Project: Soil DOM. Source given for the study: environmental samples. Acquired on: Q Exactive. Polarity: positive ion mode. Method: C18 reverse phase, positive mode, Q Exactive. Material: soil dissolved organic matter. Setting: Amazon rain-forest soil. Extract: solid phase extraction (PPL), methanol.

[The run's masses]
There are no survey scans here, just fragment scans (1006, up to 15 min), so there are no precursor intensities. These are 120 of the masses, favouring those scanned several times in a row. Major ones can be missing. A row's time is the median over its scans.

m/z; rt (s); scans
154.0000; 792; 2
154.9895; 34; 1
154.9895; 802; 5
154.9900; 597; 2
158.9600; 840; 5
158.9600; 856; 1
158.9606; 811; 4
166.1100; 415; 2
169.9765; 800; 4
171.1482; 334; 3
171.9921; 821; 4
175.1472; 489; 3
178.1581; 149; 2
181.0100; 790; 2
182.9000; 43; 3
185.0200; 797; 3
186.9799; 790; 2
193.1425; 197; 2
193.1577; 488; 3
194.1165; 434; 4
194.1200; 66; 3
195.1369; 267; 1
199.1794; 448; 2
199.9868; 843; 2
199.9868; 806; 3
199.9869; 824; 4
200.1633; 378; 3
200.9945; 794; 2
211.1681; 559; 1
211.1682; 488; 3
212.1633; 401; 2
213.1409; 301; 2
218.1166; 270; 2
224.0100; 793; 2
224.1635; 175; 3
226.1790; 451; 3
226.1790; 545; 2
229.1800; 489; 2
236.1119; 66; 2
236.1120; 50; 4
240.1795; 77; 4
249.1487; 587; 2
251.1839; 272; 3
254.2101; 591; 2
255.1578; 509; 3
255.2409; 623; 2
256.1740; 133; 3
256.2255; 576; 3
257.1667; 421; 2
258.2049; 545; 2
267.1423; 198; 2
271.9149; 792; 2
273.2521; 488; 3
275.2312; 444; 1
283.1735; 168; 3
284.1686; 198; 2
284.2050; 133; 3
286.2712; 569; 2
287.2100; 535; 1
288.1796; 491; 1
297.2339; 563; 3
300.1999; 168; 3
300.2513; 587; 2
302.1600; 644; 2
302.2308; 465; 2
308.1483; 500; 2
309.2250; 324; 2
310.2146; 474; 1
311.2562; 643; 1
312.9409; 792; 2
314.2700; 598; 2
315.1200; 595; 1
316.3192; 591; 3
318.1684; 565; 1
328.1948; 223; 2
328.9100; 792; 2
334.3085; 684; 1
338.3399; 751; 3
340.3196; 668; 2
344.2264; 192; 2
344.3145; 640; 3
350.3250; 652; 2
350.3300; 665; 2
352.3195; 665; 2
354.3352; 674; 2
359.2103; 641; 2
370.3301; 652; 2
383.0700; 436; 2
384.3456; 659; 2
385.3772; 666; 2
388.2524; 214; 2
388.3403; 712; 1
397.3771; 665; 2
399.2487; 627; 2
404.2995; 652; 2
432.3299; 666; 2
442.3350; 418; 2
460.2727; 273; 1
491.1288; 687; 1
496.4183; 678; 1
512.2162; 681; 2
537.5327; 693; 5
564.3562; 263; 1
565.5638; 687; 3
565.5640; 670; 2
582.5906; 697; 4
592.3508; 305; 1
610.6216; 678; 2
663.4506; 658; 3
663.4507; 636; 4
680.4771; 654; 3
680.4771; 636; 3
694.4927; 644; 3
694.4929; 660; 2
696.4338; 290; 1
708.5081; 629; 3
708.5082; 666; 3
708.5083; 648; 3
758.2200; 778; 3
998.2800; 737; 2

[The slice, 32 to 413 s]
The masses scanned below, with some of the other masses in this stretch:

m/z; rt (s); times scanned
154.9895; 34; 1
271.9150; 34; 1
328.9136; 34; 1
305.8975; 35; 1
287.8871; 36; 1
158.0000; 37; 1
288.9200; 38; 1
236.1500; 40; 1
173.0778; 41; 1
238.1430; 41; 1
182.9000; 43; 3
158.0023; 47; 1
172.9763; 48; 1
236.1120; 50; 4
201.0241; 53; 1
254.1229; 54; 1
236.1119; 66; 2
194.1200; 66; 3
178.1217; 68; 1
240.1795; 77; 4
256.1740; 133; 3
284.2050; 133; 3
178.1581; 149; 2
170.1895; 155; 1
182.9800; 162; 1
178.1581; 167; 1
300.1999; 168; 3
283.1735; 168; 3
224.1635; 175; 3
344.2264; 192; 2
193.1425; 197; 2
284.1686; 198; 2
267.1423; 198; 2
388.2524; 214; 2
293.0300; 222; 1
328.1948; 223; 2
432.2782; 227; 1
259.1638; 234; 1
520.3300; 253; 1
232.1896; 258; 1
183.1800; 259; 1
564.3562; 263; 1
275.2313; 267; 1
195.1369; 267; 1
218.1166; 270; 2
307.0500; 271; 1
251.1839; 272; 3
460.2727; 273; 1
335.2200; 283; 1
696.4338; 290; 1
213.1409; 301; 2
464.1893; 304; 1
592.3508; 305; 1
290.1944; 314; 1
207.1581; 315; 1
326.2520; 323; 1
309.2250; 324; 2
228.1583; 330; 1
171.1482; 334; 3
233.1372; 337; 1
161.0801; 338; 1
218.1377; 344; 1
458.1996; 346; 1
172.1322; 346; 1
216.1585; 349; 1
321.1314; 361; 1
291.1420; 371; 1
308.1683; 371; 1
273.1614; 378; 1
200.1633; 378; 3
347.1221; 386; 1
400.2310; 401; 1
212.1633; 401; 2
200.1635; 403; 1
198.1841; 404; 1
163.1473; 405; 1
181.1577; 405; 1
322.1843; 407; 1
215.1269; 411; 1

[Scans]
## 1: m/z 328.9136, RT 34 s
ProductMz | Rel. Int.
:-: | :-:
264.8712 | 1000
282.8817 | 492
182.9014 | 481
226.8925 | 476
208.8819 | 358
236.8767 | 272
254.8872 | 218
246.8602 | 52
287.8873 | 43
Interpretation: Reads as inorganic or metal-containing ion.

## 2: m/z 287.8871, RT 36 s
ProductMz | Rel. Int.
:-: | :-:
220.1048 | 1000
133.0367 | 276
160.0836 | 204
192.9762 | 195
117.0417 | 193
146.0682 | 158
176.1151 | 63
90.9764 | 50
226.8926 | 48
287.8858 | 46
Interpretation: Reads as inorganic or metal-containing ion. This scan alone may not settle the call.

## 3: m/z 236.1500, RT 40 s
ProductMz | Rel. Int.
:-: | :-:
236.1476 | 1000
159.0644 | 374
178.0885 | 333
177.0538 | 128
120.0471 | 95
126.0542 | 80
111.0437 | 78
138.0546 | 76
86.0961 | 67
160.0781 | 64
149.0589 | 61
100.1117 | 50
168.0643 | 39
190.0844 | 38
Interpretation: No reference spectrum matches. No formula scored well. Small ions: 100.1117 C6H14N+, 86.0961 C5H12N+.

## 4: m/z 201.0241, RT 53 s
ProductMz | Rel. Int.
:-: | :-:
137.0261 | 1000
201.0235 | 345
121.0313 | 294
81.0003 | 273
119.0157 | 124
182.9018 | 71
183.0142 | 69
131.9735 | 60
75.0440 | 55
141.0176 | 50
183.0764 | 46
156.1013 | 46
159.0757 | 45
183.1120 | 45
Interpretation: Tentative composition C5H13O4S2+.
Fragment ions:
75.0440 C3H7O2+
81.0003 CH5O2S+
119.0157 C4H7O2S+
121.0313 C4H9O2S+ (CH4O2S lost)
137.0261 C4H9O3S+ (CH4OS lost)
183.0142 C5H11O3S2+ (H2O lost)
201.0235 C5H13O4S2+ (precursor)

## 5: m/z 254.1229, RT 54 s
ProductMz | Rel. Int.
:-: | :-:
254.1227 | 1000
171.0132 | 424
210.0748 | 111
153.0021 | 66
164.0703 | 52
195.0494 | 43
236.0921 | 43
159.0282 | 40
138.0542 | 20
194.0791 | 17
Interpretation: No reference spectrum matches. No formula scored well. Mass differences fit C3H9N to 195.0494.

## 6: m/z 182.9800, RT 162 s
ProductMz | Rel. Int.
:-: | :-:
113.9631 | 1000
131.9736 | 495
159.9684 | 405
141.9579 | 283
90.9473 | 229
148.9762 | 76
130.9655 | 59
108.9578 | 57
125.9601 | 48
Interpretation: Reads as inorganic or metal-containing ion.

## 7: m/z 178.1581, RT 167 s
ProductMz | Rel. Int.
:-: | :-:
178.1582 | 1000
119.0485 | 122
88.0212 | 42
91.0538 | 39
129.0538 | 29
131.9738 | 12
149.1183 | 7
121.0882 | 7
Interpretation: Tentative composition C12H20N+.

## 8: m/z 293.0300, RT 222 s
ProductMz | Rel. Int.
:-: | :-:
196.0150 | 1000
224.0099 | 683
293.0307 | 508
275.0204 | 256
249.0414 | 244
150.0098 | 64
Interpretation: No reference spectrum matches. Tentative formulas, best first: C13H10ClN2O4+ 0.12. Mass differences fit H2O to 275.0204, CO2 to 249.0414.

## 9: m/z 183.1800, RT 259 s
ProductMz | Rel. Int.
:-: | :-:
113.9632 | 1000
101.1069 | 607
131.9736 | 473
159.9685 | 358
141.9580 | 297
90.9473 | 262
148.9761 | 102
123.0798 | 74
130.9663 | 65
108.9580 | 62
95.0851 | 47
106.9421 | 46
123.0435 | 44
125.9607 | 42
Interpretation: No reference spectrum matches. No formula scored well.

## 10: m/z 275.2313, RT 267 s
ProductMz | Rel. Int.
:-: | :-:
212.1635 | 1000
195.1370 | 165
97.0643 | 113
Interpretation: Tentative composition C14H31N2O3+.
Fragment ions:
97.0643 C6H9O+
212.1635 C12H22NO2+

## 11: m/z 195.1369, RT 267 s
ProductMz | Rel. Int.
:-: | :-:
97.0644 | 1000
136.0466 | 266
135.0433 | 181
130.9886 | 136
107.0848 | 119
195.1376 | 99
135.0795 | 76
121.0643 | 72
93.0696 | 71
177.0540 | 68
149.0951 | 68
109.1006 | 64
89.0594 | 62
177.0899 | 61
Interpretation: C12H19O2+; most likely C12H18O2 as [M+H]+. No structure assigned.
Fragment ions:
93.0696 C7H9+
97.0644 C6H9O+ (C6H10O lost)
107.0848 C8H11+ (C4H8O2 lost)
109.1006 C8H13+ (C4H6O2 lost)
121.0643 C8H9O+ (C4H10O lost)
135.0795 C9H11O+ (C3H8O lost)
149.0951 C10H13O+ (C2H6O lost)
195.1376 C12H19O2+ (precursor)

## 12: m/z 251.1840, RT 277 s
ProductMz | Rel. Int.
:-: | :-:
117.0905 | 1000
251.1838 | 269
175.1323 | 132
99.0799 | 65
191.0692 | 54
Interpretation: C12H27O5+; most likely C12H26O5 as [M+H]+. No structure assigned.
Fragment ions:
99.0799 C6H11O+
117.0905 C6H13O2+
175.1323 C9H19O3+ (C3H8O2 lost)
251.1838 C12H27O5+ (precursor)
Possible structures for C12H26O5 [M+H]+ (probability):
CC(O)COCC(C)OC(C)COCC(C)O (0.29)
Tetrapropylene glycol, CC(O)COC(C)COC(C)COC(C)CO (0.18)
CC(O)COC(C)COCC(C)OCC(C)O (0.17)
1-[2-[2-(2-hydroxypropoxy)propoxy]propoxy]propan-2-ol, CC(O)COCC(C)OCC(C)OCC(C)O (0.09)
3-[3-[3-(3-hydroxypropoxy)propoxy]propoxy]propan-1-ol, OCCCOCCCOCCCOCCCO (0.09)
not listed (0.18)

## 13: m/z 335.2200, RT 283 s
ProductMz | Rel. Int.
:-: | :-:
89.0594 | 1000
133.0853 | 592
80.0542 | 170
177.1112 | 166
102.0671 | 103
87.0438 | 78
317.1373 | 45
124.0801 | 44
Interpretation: C20H31O4+; most likely C20H30O4 as [M+H]+. No structure assigned.
Fragment ions:
87.0438 C4H7O2+
Possible structures for C20H30O4 [M+H]+ (probability):
Prostaglandin J2, CCCCCC(O)C=CC1C(=O)C=CC1CC=CCCCC(=O)O (0.27)
not listed (0.73)

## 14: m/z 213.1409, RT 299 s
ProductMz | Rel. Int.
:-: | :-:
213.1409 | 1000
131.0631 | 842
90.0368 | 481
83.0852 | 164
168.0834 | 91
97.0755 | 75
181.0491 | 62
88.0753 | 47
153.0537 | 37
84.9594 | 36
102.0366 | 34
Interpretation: C11H21N2S+; most likely C11H20N2S as [M+H]+. No structure assigned.
Fragment ions:
83.0852 C6H11+
90.0368 C3H8NS+
97.0755 C5H9N2+
102.0366 C4H8NS+
131.0631 C5H11N2S+ (C6H10 lost)
168.0834 C9H14NS+ (C2H7N lost)
213.1409 C11H21N2S+ (precursor)

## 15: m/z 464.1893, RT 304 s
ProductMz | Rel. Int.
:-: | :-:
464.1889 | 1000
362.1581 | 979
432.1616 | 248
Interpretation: Tentative composition C21H31NNaO9+. This ion alone may not settle the call.
Fragment ions:
362.1581 C19H24NO6+
432.1616 C20H27NNaO8+ (CH4O lost)
464.1889 C21H31NNaO9+ (precursor)

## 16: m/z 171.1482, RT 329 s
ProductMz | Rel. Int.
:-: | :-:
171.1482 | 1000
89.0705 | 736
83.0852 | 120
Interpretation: C9H19N2O+; most likely C9H18N2O as [M+H]+. No structure assigned.
Fragment ions:
83.0852 C6H11+ (C3H8N2O lost)
89.0705 C3H9N2O+ (C6H10 lost)
171.1482 C9H19N2O+ (precursor)
Possible structures for C9H18N2O [M+H]+ (probability):
2-amino-N-cyclohexylpropanamide, CC(N)C(=O)NC1CCCCC1 (0.08)
2-(methylamino)-N-(1-methylcyclopentyl)acetamide, CNCC(=O)NC1(C)CCCC1 (0.04)
1-Cyclohexyl-3-ethylurea, CCNC(=O)NC1CCCCC1 (0.04)
not listed (0.84)

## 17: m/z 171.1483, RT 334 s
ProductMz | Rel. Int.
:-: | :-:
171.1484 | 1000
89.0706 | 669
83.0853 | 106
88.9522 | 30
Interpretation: C9H19N2O+; most likely C9H18N2O as [M+H]+. No structure assigned.
Fragment ions:
83.0853 C6H11+ (C3H8N2O lost)
89.0706 C3H9N2O+ (C6H10 lost)
171.1484 C9H19N2O+ (precursor)
Possible structures for C9H18N2O [M+H]+ (probability):
2-amino-N-cyclohexylpropanamide, CC(N)C(=O)NC1CCCCC1 (0.08)
2-(methylamino)-N-(1-methylcyclopentyl)acetamide, CNCC(=O)NC1(C)CCCC1 (0.04)
1-Cyclohexyl-3-ethylurea, CCNC(=O)NC1CCCCC1 (0.04)
not listed (0.84)

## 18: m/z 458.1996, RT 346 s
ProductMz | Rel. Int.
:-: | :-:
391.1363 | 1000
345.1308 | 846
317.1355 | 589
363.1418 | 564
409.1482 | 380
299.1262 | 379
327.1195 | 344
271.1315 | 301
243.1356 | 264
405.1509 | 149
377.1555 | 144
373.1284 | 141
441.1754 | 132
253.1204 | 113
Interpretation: C21H32NO10+; most likely C21H28O10 as [M+NH4]+. No structure assigned.
Fragment ions:
299.1262 C18H19O4+
345.1308 C19H21O6+
363.1418 C19H23O7+
391.1363 C20H23O8+
405.1509 C21H25O8+ (2 H2O + NH3 lost)
409.1482 C20H25O9+
441.1754 C21H29O10+ (NH3 lost)

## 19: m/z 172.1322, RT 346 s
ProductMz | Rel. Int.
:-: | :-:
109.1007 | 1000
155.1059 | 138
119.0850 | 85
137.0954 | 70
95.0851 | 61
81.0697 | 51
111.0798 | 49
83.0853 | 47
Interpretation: C9H18NO2+; most likely C9H14O2 as [M+NH4]+. No structure assigned.
Fragment ions:
81.0697 C6H9+ (C3H9NO2 lost)
83.0853 C6H11+ (C3H7NO2 lost)
95.0851 C7H11+ (C2H7NO2 lost)
109.1007 C8H13+ (CH5NO2 lost)
111.0798 C7H11O+ (C2H7NO lost)
119.0850 C9H11+ (2 H2O + NH3 lost)
137.0954 C9H13O+ (H2O + NH3 lost)
155.1059 C9H15O2+ (NH3 lost)

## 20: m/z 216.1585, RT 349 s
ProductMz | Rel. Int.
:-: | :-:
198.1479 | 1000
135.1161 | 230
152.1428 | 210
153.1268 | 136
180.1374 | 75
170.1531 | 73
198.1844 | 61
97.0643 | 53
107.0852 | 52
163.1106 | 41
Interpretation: C11H22NO3+; most likely C11H21NO3 as [M+H]+. No structure assigned.
Fragment ions:
97.0643 C6H9O+
107.0852 C8H11+
135.1161 C10H15+
152.1428 C10H18N+ (CH2O2 + H2O lost)
153.1268 C10H17O+ (CH5NO2 lost)
163.1106 C11H15O+ (2 H2O + NH3 lost)
170.1531 C10H20NO+ (CH2O2 lost)
180.1374 C11H18NO+ (2 H2O lost)
198.1479 C11H20NO2+ (H2O lost)
Possible structures for C11H21NO3 [M+H]+ (probability):
11-amino-11-oxoundecanoic acid, NC(=O)CCCCCCCCCC(=O)O (in silico) (0.19)
11-amino-2-oxoundecanoic acid, NCCCCCCCCCC(=O)C(=O)O (0.03)
not listed (0.78)

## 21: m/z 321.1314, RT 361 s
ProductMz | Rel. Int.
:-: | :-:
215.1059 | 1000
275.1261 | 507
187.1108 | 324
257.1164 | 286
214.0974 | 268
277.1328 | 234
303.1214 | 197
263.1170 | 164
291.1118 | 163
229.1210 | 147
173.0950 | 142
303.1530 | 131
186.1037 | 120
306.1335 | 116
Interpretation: C17H21O6+; most likely C17H20O6 as [M+H]+. No structure assigned.
Fragment ions:
173.0950 C12H13O+
186.1037 C13H14O+•
187.1108 C13H15O+
214.0974 C14H14O2+•
215.1059 C14H15O2+
229.1210 C15H17O2+ (C2H4O4 lost)
257.1164 C16H17O3+ (CH2O2 + H2O lost)
275.1261 C16H19O4+ (CH2O2 lost)
303.1214 C17H19O5+ (H2O lost)
Possible structures for C17H20O6 [M+H]+ (probability):
Oidiolactone A, COC1OC(=O)C=C2C3(C)CCCC4(C)C(=O)OC(C43)C3OC213 (0.33)
Oidiolactone I, COC(=O)C=C1C2(C)CCCC3(C)C(=O)OC(C32)C2OC12C=O (0.16)
CC1(C)CC2(O)C(=O)OC3OC45CCCC46C(CC1C326)OC5=O (0.08)
O=C1OC23C(=CC14CCC1(OCCO1)C41CCC2O1)CCC3O (0.05)
not listed (0.38)

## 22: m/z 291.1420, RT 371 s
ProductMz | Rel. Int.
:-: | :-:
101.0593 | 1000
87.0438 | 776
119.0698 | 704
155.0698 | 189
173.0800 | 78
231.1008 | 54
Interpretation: C13H23O7+; most likely C13H22O7 as [M+H]+. No structure assigned.
Fragment ions:
87.0438 C4H7O2+
101.0593 C5H9O2+
119.0698 C5H11O3+
155.0698 C8H11O3+
173.0800 C8H13O4+
Possible structures for C13H22O7 [M+H]+ (probability):
COC(=O)CC(C)OC(=O)CC(C)OC(=O)CC(C)O (0.34)
not listed (0.66)

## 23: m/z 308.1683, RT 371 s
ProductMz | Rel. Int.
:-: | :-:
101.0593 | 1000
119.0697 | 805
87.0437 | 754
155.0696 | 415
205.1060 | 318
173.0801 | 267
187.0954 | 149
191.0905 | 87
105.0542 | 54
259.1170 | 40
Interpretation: Comes out with scan 22, and together they fit one molecule, C13H22O7, as [M+H]+ there and [M+NH4]+ here. [M+NH4]+ of C13H22O7; best candidate, uncertain: COC(=O)CC(C)OC(=O)CC(C)OC(=O)CC(C)O.
Fragment ions:
87.0437 C4H7O2+
101.0593 C5H9O2+
105.0542 C4H9O3+
119.0697 C5H11O3+
155.0696 C8H11O3+
173.0801 C8H13O4+
187.0954 C9H15O4+
191.0905 C8H15O5+
205.1060 C9H17O5+
259.1170 C12H19O6+
Possible structures for C13H22O7 [M+NH4]+ (probability):
COC(=O)CC(C)OC(=O)CC(C)OC(=O)CC(C)O (0.51)
not listed (0.49)

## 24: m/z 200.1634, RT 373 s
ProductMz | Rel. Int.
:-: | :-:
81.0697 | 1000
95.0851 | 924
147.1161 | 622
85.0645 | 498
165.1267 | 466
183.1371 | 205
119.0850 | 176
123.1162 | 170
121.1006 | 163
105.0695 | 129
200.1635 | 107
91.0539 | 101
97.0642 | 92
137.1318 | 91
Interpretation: Ion formula C11H22NO2+; adduct and structure open.
Fragment ions:
81.0697 C6H9+
85.0645 C5H9O+
91.0539 C7H7+
95.0851 C7H11+
97.0642 C6H9O+
105.0695 C8H9+
119.0850 C9H11+
121.1006 C9H13+
123.1162 C9H15+ (C2H7NO2 lost)
137.1318 C10H17+ (CH5NO2 lost)
147.1161 C11H15+ (2 H2O + NH3 lost)
165.1267 C11H17O+ (H2O + NH3 lost)
183.1371 C11H19O2+ (NH3 lost)
200.1635 C11H22NO2+ (precursor)

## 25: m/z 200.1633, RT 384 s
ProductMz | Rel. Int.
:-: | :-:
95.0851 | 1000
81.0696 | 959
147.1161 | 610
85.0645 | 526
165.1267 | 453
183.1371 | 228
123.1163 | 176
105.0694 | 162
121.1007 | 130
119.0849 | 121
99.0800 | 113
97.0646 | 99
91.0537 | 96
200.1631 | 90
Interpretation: Ion formula C11H22NO2+; adduct and structure open.
Fragment ions:
81.0696 C6H9+
85.0645 C5H9O+
91.0537 C7H7+
95.0851 C7H11+
97.0646 C6H9O+
99.0800 C6H11O+
105.0694 C8H9+
119.0849 C9H11+
121.1007 C9H13+
123.1163 C9H15+ (C2H7NO2 lost)
147.1161 C11H15+ (2 H2O + NH3 lost)
165.1267 C11H17O+ (H2O + NH3 lost)
183.1371 C11H19O2+ (NH3 lost)
200.1631 C11H22NO2+ (precursor)

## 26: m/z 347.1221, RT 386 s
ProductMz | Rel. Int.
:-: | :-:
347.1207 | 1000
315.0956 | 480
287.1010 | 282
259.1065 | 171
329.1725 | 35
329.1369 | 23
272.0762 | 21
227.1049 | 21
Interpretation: C17H19N2O6+; most likely C17H18N2O6 as [M+H]+. No structure assigned.
Fragment ions:
227.1049 C15H15O2+
259.1065 C14H15N2O3+ (C3H4O3 lost)
287.1010 C15H15N2O4+ (C2H4O2 lost)
315.0956 C16H15N2O5+ (CH4O lost)
347.1207 C17H19N2O6+ (precursor)

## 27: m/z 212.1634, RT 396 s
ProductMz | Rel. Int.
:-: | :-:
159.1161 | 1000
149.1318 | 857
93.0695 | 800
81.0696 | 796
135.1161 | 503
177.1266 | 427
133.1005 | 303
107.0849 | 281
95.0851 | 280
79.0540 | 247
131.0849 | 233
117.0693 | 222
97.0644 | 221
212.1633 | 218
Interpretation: Ion formula C12H22NO2+; adduct and structure open.
Fragment ions:
79.0540 C6H7+
81.0696 C6H9+
93.0695 C7H9+
95.0851 C7H11+
97.0644 C6H9O+
107.0849 C8H11+
117.0693 C9H9+
131.0849 C10H11+
133.1005 C10H13+
135.1161 C10H15+ (C2H7NO2 lost)
149.1318 C11H17+ (CH5NO2 lost)
159.1161 C12H15+ (2 H2O + NH3 lost)
177.1266 C12H17O+ (H2O + NH3 lost)
212.1633 C12H22NO2+ (precursor)

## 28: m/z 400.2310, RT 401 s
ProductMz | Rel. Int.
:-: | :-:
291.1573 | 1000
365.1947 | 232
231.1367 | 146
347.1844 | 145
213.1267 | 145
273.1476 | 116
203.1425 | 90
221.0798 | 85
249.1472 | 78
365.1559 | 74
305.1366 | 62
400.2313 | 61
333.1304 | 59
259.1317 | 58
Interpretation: Tentative composition C20H34NO7+.
Fragment ions:
203.1425 C14H19O+
213.1267 C15H17O+
249.1472 C15H21O3+
273.1476 C17H21O3+
291.1573 C17H23O4+
305.1366 C17H21O5+
347.1844 C20H27O5+ (2 H2O + NH3 lost)
365.1947 C20H29O6+ (H2O + NH3 lost)
400.2313 C20H34NO7+ (precursor)

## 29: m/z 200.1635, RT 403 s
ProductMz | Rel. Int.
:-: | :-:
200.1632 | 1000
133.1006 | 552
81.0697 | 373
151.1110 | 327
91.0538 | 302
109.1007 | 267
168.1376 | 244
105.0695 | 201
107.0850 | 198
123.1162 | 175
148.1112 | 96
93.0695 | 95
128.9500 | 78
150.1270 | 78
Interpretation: C11H22NO2+; most likely C11H21NO2 as [M+H]+. No structure assigned.
Fragment ions:
81.0697 C6H9+
91.0538 C7H7+
93.0695 C7H9+
105.0695 C8H9+
107.0850 C8H11+
109.1007 C8H13+ (C3H9NO2 lost)
123.1162 C9H15+ (C2H7NO2 lost)
133.1006 C10H13+
148.1112 C10H14N+
150.1270 C10H16N+
151.1110 C10H15O+
168.1376 C10H18NO+ (CH4O lost)
200.1632 C11H22NO2+ (precursor)

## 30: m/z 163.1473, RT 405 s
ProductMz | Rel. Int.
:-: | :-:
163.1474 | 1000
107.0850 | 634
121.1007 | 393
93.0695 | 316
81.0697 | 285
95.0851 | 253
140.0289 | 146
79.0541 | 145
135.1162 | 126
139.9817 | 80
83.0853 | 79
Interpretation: Ion formula C12H19+; adduct and structure open.
Fragment ions:
79.0541 C6H7+ (C6H12 lost)
81.0697 C6H9+ (C6H10 lost)
83.0853 C6H11+ (C6H8 lost)
93.0695 C7H9+ (C5H10 lost)
95.0851 C7H11+ (C5H8 lost)
107.0850 C8H11+ (C4H8 lost)
121.1007 C9H13+ (C3H6 lost)
135.1162 C10H15+ (C2H4 lost)
163.1474 C12H19+ (precursor)

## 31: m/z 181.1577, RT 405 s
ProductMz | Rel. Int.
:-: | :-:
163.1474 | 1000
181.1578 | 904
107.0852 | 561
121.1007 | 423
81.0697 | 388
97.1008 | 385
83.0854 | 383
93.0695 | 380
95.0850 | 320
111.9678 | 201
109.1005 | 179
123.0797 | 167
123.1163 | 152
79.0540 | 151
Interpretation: Ion formula C12H21O+; adduct and structure open.
Fragment ions:
79.0540 C6H7+
81.0697 C6H9+
83.0854 C6H11+ (C6H10O lost)
93.0695 C7H9+ (C5H12O lost)
95.0850 C7H11+ (C5H10O lost)
97.1008 C7H13+ (C5H8O lost)
107.0852 C8H11+ (C4H10O lost)
109.1005 C8H13+ (C4H8O lost)
121.1007 C9H13+ (C3H8O lost)
123.0797 C8H11O+ (C4H10 lost)
123.1163 C9H15+ (C3H6O lost)
163.1474 C12H19+ (H2O lost)
181.1578 C12H21O+ (precursor)

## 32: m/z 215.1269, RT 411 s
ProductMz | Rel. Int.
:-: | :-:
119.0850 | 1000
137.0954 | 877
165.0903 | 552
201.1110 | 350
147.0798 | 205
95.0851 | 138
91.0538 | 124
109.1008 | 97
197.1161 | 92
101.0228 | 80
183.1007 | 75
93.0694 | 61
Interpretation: Ion formula C11H19O4+; adduct and structure open.
Fragment ions:
91.0538 C7H7+
93.0694 C7H9+
95.0851 C7H11+
101.0228 C4H5O3+
109.1008 C8H13+
119.0850 C9H11+
137.0954 C9H13O+ (C2H6O3 lost)
147.0798 C10H11O+
165.0903 C10H13O2+
183.1007 C10H15O3+ (CH4O lost)
197.1161 C11H17O3+ (H2O lost)
201.1110 C10H17O4+ (CH2 lost)

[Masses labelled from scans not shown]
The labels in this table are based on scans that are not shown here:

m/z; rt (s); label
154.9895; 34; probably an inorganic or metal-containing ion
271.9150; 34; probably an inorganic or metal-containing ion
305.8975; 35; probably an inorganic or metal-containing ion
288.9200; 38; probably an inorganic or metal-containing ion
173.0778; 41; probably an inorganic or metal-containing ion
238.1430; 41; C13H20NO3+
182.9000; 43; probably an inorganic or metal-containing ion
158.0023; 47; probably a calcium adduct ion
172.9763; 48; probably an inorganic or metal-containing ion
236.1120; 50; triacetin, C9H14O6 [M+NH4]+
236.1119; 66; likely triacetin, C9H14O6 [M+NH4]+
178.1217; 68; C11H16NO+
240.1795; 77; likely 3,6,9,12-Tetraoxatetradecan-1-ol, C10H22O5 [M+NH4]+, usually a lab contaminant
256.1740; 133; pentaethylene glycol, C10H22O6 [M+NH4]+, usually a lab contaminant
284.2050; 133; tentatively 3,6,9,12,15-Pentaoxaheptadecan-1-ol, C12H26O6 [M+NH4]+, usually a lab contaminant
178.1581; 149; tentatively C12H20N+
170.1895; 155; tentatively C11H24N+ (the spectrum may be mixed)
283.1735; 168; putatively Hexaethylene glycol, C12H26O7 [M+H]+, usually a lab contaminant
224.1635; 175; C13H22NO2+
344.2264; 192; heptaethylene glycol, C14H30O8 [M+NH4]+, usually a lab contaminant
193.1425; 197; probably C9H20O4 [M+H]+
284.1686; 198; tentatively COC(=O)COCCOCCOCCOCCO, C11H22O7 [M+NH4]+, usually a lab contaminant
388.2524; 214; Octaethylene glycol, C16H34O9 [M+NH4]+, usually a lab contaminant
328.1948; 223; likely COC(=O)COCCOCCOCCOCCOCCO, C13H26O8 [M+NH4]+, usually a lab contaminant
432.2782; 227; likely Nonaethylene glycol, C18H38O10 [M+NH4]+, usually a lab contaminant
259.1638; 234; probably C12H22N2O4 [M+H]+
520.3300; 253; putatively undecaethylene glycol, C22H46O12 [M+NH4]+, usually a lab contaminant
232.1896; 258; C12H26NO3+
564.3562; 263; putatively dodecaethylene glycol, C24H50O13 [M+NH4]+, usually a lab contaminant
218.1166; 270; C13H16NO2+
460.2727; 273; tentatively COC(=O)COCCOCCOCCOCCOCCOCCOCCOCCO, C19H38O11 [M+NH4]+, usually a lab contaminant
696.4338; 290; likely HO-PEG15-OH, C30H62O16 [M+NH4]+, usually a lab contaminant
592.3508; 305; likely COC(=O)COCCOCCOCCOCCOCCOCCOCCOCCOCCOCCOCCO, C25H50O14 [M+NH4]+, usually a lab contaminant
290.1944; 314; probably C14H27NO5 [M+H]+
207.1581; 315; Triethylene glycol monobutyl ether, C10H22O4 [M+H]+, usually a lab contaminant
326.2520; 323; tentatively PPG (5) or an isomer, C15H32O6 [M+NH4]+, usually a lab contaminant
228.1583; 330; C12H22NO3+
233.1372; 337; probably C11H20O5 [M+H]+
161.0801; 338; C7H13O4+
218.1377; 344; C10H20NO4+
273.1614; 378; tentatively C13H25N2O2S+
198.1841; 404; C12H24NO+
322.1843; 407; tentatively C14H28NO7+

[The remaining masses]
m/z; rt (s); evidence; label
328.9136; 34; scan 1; probably an inorganic or metal-containing ion
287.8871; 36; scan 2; probably an inorganic or metal-containing ion
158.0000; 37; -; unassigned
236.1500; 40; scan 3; unassigned
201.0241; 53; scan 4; tentatively C5H13O4S2+
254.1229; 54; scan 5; unassigned
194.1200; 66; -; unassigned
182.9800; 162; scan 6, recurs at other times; probably an inorganic or metal-containing ion (perhaps background, or a peak's tail)
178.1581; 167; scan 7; tentatively C12H20N+
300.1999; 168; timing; probably [M+NH4]+ of the molecule that gives 283.1735 (putatively Hexaethylene glycol), usually a lab contaminant
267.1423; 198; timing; probably [M+H]+ of the molecule that gives 284.1686 (tentatively COC(=O)COCCOCCOCCOCCO), usually a lab contaminant
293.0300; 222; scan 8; unassigned
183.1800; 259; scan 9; unassigned
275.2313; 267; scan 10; tentatively C14H31N2O3+
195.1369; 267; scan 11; probably C12H18O2 [M+H]+
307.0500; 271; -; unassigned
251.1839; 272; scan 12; probably C12H26O5 [M+H]+
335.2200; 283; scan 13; probably C20H30O4 [M+H]+
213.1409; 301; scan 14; probably C11H20N2S [M+H]+
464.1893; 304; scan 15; tentatively C21H31NNaO9+
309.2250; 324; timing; probably [M+H]+ of the molecule that gives 326.2520 (tentatively PPG (5) or an isomer), usually a lab contaminant
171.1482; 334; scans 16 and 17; probably C9H18N2O [M+H]+
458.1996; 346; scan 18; probably C21H28O10 [M+NH4]+
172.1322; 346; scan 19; probably C9H14O2 [M+NH4]+
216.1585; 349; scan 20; probably C11H21NO3 [M+H]+
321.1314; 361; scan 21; probably C17H20O6 [M+H]+
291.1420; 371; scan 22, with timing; probably [M+H]+ of the molecule that gives 308.1683 (tentatively COC(=O)CC(C)OC(=O)CC(C)OC(=O)CC(C)O)
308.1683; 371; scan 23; tentatively COC(=O)CC(C)OC(=O)CC(C)OC(=O)CC(C)O, C13H22O7 [M+NH4]+
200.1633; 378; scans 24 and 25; C11H22NO2+
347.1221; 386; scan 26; probably C17H18N2O6 [M+H]+
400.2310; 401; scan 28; tentatively C20H34NO7+
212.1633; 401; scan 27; C12H22NO2+
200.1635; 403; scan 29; probably C11H21NO2 [M+H]+
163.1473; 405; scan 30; C12H19+
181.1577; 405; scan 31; C12H21O+
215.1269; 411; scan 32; C11H19O4+

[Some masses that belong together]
- At 168 s, 2 masses probably come from one molecule, putatively Hexaethylene glycol (C12H26O7), usually a lab contaminant: 283.1735 [M+H]+ and 300.1999 [M+NH4]+.
- At 198 s, 2 masses probably come from one molecule, tentatively COC(=O)COCCOCCOCCOCCO (C11H22O7), usually a lab contaminant: 284.1686 [M+NH4]+ and 267.1423 [M+H]+.
- At 323 s, 2 masses probably come from one molecule, tentatively PPG (5) or an isomer (C15H32O6), usually a lab contaminant: 326.2520 [M+NH4]+ and 309.2250 [M+H]+.
- At 371 s, 2 masses probably come from one molecule, tentatively COC(=O)CC(C)OC(=O)CC(C)OC(=O)CC(C)O (C13H22O7): 308.1683 [M+NH4]+ and 291.1420 [M+H]+.